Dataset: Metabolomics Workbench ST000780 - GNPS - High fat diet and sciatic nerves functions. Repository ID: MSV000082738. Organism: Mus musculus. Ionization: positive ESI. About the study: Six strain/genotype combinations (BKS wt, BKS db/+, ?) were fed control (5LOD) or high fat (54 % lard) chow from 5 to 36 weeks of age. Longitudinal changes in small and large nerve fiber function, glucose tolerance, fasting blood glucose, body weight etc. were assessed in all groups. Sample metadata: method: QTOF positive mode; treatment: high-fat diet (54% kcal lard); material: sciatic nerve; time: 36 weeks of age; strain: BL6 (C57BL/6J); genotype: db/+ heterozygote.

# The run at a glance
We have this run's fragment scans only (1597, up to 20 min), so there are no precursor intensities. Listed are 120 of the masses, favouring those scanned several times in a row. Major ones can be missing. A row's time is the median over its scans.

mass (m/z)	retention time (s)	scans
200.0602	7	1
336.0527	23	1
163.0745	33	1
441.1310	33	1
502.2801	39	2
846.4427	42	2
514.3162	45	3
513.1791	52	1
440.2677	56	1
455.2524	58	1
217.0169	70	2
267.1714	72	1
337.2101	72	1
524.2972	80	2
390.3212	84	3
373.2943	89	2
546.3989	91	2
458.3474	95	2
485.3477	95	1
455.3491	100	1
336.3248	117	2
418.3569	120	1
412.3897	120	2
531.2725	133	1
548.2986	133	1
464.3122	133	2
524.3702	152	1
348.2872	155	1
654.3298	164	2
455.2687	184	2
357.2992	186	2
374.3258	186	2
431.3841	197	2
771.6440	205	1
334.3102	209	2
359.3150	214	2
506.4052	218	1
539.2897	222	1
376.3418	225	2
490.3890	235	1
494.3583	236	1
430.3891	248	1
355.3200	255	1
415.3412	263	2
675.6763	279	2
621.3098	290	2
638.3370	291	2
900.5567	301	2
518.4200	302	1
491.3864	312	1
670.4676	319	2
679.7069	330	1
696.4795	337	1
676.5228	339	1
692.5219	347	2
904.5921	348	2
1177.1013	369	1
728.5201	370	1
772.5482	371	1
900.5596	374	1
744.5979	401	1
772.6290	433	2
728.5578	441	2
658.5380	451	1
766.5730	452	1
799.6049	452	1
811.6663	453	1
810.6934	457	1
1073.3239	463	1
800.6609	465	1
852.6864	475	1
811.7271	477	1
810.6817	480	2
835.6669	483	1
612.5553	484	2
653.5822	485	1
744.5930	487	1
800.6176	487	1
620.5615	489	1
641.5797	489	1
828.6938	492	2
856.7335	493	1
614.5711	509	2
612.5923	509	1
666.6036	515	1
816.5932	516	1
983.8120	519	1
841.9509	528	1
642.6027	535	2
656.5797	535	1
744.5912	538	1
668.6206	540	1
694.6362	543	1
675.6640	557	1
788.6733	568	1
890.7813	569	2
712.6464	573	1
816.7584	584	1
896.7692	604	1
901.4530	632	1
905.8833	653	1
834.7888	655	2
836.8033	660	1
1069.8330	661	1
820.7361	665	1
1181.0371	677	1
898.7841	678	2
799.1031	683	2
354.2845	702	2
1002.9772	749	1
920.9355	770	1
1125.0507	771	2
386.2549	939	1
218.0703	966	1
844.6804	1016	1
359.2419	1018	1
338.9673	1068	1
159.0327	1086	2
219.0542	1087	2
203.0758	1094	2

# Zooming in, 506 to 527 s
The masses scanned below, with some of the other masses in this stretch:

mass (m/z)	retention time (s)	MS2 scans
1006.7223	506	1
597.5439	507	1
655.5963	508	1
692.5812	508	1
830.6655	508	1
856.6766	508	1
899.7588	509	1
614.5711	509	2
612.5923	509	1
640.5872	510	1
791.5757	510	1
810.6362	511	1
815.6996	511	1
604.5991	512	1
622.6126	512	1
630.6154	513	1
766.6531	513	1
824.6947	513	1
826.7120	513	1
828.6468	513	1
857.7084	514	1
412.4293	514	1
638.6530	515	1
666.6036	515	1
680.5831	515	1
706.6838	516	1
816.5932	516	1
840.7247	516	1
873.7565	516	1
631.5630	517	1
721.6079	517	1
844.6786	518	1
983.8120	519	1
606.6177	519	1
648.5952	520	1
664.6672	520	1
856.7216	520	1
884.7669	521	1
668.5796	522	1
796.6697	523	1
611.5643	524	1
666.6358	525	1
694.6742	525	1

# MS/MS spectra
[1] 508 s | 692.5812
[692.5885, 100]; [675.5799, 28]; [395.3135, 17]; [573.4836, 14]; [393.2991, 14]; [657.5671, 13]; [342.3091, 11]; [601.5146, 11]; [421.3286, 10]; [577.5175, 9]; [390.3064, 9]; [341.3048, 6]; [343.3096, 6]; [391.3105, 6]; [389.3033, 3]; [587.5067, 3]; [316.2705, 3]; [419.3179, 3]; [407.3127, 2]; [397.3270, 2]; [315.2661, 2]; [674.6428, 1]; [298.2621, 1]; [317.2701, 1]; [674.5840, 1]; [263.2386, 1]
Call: Tentative composition C42H78NO6+. A better scan would help confirm this.
Peak formulas, by exact mass:
692.5885: C42H78NO6+ precursor
675.5799: C42H77NO5+•
657.5671: C42H75NO4+•
587.5067: C38H67O4+
577.5175: C37H69O4+
419.3179: C26H43O4+
393.2991: C24H41O4+
391.3105: C24H41NO3+•
341.3048: C21H41O3+
317.2701: C18H37O4+
263.2386: C18H31O+

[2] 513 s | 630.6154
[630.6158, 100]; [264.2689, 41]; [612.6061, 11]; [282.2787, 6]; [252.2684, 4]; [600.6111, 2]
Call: Ion formula C42H80NO2+; adduct and structure open. Class: Sphingolipids.
Peak formulas, by exact mass:
630.6158: C42H80NO2+ precursor
612.6061: C42H78NO+ (loss of H2O)
600.6111: C41H78NO+ (loss of CH2O)
282.2787: C18H36NO+
264.2689: C18H34N+
252.2684: C17H34N+

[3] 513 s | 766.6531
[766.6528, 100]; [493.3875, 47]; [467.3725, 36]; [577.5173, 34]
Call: Tentative composition C46H88NO7+.
Peak formulas, by exact mass:
766.6528: C46H88NO7+ precursor
577.5173: C37H69O4+
493.3875: C30H53O5+
467.3725: C28H51O5+

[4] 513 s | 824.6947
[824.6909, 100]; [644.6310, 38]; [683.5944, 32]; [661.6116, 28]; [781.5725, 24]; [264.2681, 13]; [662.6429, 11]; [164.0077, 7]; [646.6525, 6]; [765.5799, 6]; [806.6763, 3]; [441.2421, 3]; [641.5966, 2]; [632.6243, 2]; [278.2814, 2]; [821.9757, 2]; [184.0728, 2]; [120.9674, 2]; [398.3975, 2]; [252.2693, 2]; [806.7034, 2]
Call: [M+H]+ of HexCer 18:1;O2/25:1, C49H93NO8 (rule-based lipid annotation).
Peak formulas, by exact mass:
824.6909: C49H94NO8+ precursor
662.6429: C43H84NO3+
661.6116: C43H81O4+
646.6525: C43H84NO2+
264.2681: C18H34N+
252.2693: C17H34N+

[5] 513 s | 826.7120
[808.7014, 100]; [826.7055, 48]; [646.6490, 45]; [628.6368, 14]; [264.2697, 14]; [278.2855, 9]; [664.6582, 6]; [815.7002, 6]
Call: Likely formula C49H95NO8 ([M+H]+, ion C49H96NO8+). Class: Sphingolipids.
Peak formulas, by exact mass:
826.7055: C49H96NO8+ precursor
808.7014: C49H94NO7+ (loss of H2O)
664.6582: C43H86NO3+
646.6490: C43H84NO2+
628.6368: C43H82NO+
278.2855: C19H36N+
264.2697: C18H34N+

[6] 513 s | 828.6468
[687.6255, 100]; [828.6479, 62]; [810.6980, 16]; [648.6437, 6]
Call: [M+H]+ of PE 42:2, C47H90NO8P (rule-based lipid annotation).
Peak formulas, by exact mass:
828.6479: C47H91NO8P+ precursor
648.6437: C46H82N+

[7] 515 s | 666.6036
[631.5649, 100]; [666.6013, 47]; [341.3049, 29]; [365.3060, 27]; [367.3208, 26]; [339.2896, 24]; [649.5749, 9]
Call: [M+NH4]+ of DG 38:2, C41H76O5 (rule-based lipid annotation).
Peak formulas, by exact mass:
666.6013: C41H80NO5+ precursor
649.5749: C41H77O5+ (loss of NH3)
631.5649: C41H75O4+ (loss of H2O + NH3)
367.3208: C23H43O3+
365.3060: C23H41O3+
341.3049: C21H41O3+
339.2896: C21H39O3+

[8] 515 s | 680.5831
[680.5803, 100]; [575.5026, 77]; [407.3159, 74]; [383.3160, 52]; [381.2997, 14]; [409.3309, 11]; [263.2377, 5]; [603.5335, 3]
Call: Likely formula C41H74O6 ([M+NH4]+, ion C41H78NO6+). Class: Glycerolipids.
Peak formulas, by exact mass:
680.5803: C41H78NO6+ precursor
603.5335: C39H71O4+ (loss of C2H7NO2)
575.5026: C37H67O4+
409.3309: C25H45O4+
407.3159: C25H43O4+
383.3160: C23H43O4+
381.2997: C23H41O4+
263.2377: C18H31O+

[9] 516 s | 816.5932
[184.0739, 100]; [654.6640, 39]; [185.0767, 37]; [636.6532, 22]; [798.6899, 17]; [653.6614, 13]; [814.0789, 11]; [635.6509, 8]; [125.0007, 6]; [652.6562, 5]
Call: Lipid: PC O-40:8 (C48H82NO7P, [M+H]+).
Peak formulas, by exact mass:
635.6509: C46H83+
184.0739: C5H15NO4P+
125.0007: C2H6O4P+

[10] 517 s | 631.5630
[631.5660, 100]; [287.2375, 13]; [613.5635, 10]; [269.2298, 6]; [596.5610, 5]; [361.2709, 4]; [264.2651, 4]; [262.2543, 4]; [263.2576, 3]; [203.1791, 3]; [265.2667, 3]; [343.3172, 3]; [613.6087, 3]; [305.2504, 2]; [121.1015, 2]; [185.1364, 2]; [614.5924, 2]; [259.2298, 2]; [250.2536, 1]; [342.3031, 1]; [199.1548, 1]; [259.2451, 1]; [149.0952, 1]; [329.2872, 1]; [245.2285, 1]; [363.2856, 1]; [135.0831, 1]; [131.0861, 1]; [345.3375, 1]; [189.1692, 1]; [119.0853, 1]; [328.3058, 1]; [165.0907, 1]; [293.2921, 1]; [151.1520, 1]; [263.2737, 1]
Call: Tentative composition C41H75O4+.

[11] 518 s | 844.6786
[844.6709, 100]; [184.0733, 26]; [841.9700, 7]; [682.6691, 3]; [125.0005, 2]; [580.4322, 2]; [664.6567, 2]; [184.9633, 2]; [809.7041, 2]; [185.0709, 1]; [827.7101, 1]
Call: PC 40:1, C48H94NO8P, [M+H]+; phosphatidylcholine by its class-specific fragments.
Peak formulas, by exact mass:
844.6709: C48H95NO8P+ precursor
682.6691: C43H88NO4+
580.4322: C30H63NO7P+
184.0733: C5H15NO4P+
125.0005: C2H6O4P+

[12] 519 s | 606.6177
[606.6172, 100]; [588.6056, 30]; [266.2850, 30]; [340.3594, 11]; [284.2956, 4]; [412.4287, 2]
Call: Ion formula C40H80NO2+; adduct and structure open. Class: Sphingolipids.
Peak formulas, by exact mass:
606.6172: C40H80NO2+ precursor
588.6056: C40H78NO+ (loss of H2O)
340.3594: C22H46NO+
284.2956: C18H38NO+
266.2850: C18H36N+

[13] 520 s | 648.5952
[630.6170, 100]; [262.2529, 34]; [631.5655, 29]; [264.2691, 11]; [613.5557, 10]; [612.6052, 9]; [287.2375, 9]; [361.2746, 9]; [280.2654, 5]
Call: Tentative composition C41H78NO4+. A better scan would help confirm this.

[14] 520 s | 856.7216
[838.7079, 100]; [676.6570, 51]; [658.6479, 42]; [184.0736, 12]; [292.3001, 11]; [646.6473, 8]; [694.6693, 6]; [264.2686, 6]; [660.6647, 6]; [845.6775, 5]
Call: Ion formula C50H98NO9+; adduct and structure open. Class: Sphingolipids.
Peak formulas, by exact mass:
694.6693: C44H88NO4+
676.6570: C48H84O+•
660.6647: C44H86NO2+
658.6479: C44H84NO2+
646.6473: C43H84NO2+
292.3001: C20H38N+
264.2686: C18H34N+

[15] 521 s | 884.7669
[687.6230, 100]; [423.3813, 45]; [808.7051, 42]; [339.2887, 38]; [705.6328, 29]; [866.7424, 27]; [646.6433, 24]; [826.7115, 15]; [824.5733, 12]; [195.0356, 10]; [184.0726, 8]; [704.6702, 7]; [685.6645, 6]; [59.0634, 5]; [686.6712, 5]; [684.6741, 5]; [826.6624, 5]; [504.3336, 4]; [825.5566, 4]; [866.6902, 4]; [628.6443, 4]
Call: Tentative composition C56H102NO6+.

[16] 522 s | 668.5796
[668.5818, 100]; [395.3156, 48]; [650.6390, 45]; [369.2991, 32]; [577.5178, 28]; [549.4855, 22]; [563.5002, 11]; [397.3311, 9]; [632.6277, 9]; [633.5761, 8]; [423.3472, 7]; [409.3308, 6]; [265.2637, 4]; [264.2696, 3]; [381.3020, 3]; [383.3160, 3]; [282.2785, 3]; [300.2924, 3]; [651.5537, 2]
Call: Tentative composition C40H78NO6+.
Peak formulas, by exact mass:
668.5818: C40H78NO6+ precursor
651.5537: C40H75O6+ (loss of NH3)
577.5178: C37H69O4+ (loss of C3H9NO2)
549.4855: C35H65O4+
423.3472: C26H47O4+
409.3308: C25H45O4+
397.3311: C24H45O4+
395.3156: C24H43O4+
383.3160: C23H43O4+
381.3020: C23H41O4+
369.2991: C22H41O4+
282.2785: C18H36NO+
264.2696: C18H34N+

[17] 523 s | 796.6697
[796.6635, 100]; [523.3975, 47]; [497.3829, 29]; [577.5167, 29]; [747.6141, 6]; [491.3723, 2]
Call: Likely formula C47H86O8 ([M+NH4]+, ion C47H90NO8+). Class: Glycerolipids.
Peak formulas, by exact mass:
796.6635: C47H90NO8+ precursor
747.6141: C46H83O7+
577.5167: C37H69O4+
523.3975: C31H55O6+
497.3829: C29H53O6+
Structure candidates for C47H86O8 [M+NH4]+, most likely first:
0.10 CCCCCCCCC=CCCCCCCCC(=O)OCC(COC(=O)CCCCCCCCCCCCCCC)OC(=O)CCCCCCCC(=O)OC (in silico)
0.08 CCCCCCCCC=CCCCCCCCC(=O)OC(COC(=O)CCCCCCCCCCCCCCC)COC(=O)CCCCCCCC(=O)OC (in silico)
0.82 other

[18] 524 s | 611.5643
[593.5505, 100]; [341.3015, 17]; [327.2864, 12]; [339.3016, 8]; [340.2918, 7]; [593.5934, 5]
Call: Tentative composition C38H75O5+.
Peak formulas, by exact mass:
593.5505: C38H73O4+ (loss of H2O)

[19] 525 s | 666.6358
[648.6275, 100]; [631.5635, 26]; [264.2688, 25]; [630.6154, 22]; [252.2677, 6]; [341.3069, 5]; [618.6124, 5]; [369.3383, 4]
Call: Lipid Cer 42:1;O3 (C42H83NO4, [M+H]+); chains and positions are not fixed.
Peak formulas, by exact mass:
648.6275: C42H82NO3+ (loss of H2O)
369.3383: C23H45O3+
341.3069: C21H41O3+
264.2688: C18H34N+
252.2677: C17H34N+

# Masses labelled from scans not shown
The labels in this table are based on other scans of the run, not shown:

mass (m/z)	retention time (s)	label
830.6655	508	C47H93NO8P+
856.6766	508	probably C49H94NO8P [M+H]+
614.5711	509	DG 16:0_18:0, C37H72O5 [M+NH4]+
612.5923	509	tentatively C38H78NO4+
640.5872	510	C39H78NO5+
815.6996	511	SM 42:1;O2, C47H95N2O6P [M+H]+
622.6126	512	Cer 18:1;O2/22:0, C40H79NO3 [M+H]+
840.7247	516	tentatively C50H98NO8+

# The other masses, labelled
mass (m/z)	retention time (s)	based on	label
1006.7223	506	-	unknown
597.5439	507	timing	probably [M+H]+ of the molecule that gives 614.5711 (DG 16:0_18:0)
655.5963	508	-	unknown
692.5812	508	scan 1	tentatively C42H78NO6+
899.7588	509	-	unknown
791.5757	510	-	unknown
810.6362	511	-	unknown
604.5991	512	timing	probably [M+H-H2O]+ of the molecule that gives 622.6126 (Cer 18:1;O2/22:0)
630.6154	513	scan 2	C42H80NO2+
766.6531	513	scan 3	tentatively C46H88NO7+
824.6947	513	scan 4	HexCer 18:1;O2/25:1, C49H93NO8 [M+H]+
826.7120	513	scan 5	probably C49H95NO8 [M+H]+
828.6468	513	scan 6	PE 42:2, C47H90NO8P [M+H]+
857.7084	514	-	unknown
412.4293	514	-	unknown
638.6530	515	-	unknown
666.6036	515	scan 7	DG 38:2, C41H76O5 [M+NH4]+
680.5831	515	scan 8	probably C41H74O6 [M+NH4]+
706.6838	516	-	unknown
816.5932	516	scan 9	PC O-40:8, C48H82NO7P [M+H]+
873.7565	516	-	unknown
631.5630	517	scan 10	tentatively C41H75O4+
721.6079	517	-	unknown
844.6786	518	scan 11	PC 40:1, C48H94NO8P [M+H]+
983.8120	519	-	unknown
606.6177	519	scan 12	C40H80NO2+
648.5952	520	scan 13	tentatively C41H78NO4+
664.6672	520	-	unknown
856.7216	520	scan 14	C50H98NO9+
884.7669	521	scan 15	tentatively C56H102NO6+
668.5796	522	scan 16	tentatively C40H78NO6+
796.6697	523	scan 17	probably C47H86O8 [M+NH4]+
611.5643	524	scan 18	tentatively C38H75O5+
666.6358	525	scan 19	Cer 42:1;O3, C42H83NO4 [M+H]+
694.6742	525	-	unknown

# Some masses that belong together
- At 509 s, 2 masses probably come from one molecule, DG 16:0_18:0 (C37H72O5): 614.5711 [M+NH4]+ and 597.5439 [M+H]+.
- At 512 s, 2 masses probably come from one molecule, Cer 18:1;O2/22:0 (C40H79NO3): 622.6126 [M+H]+ and 604.5991 [M+H-H2O]+.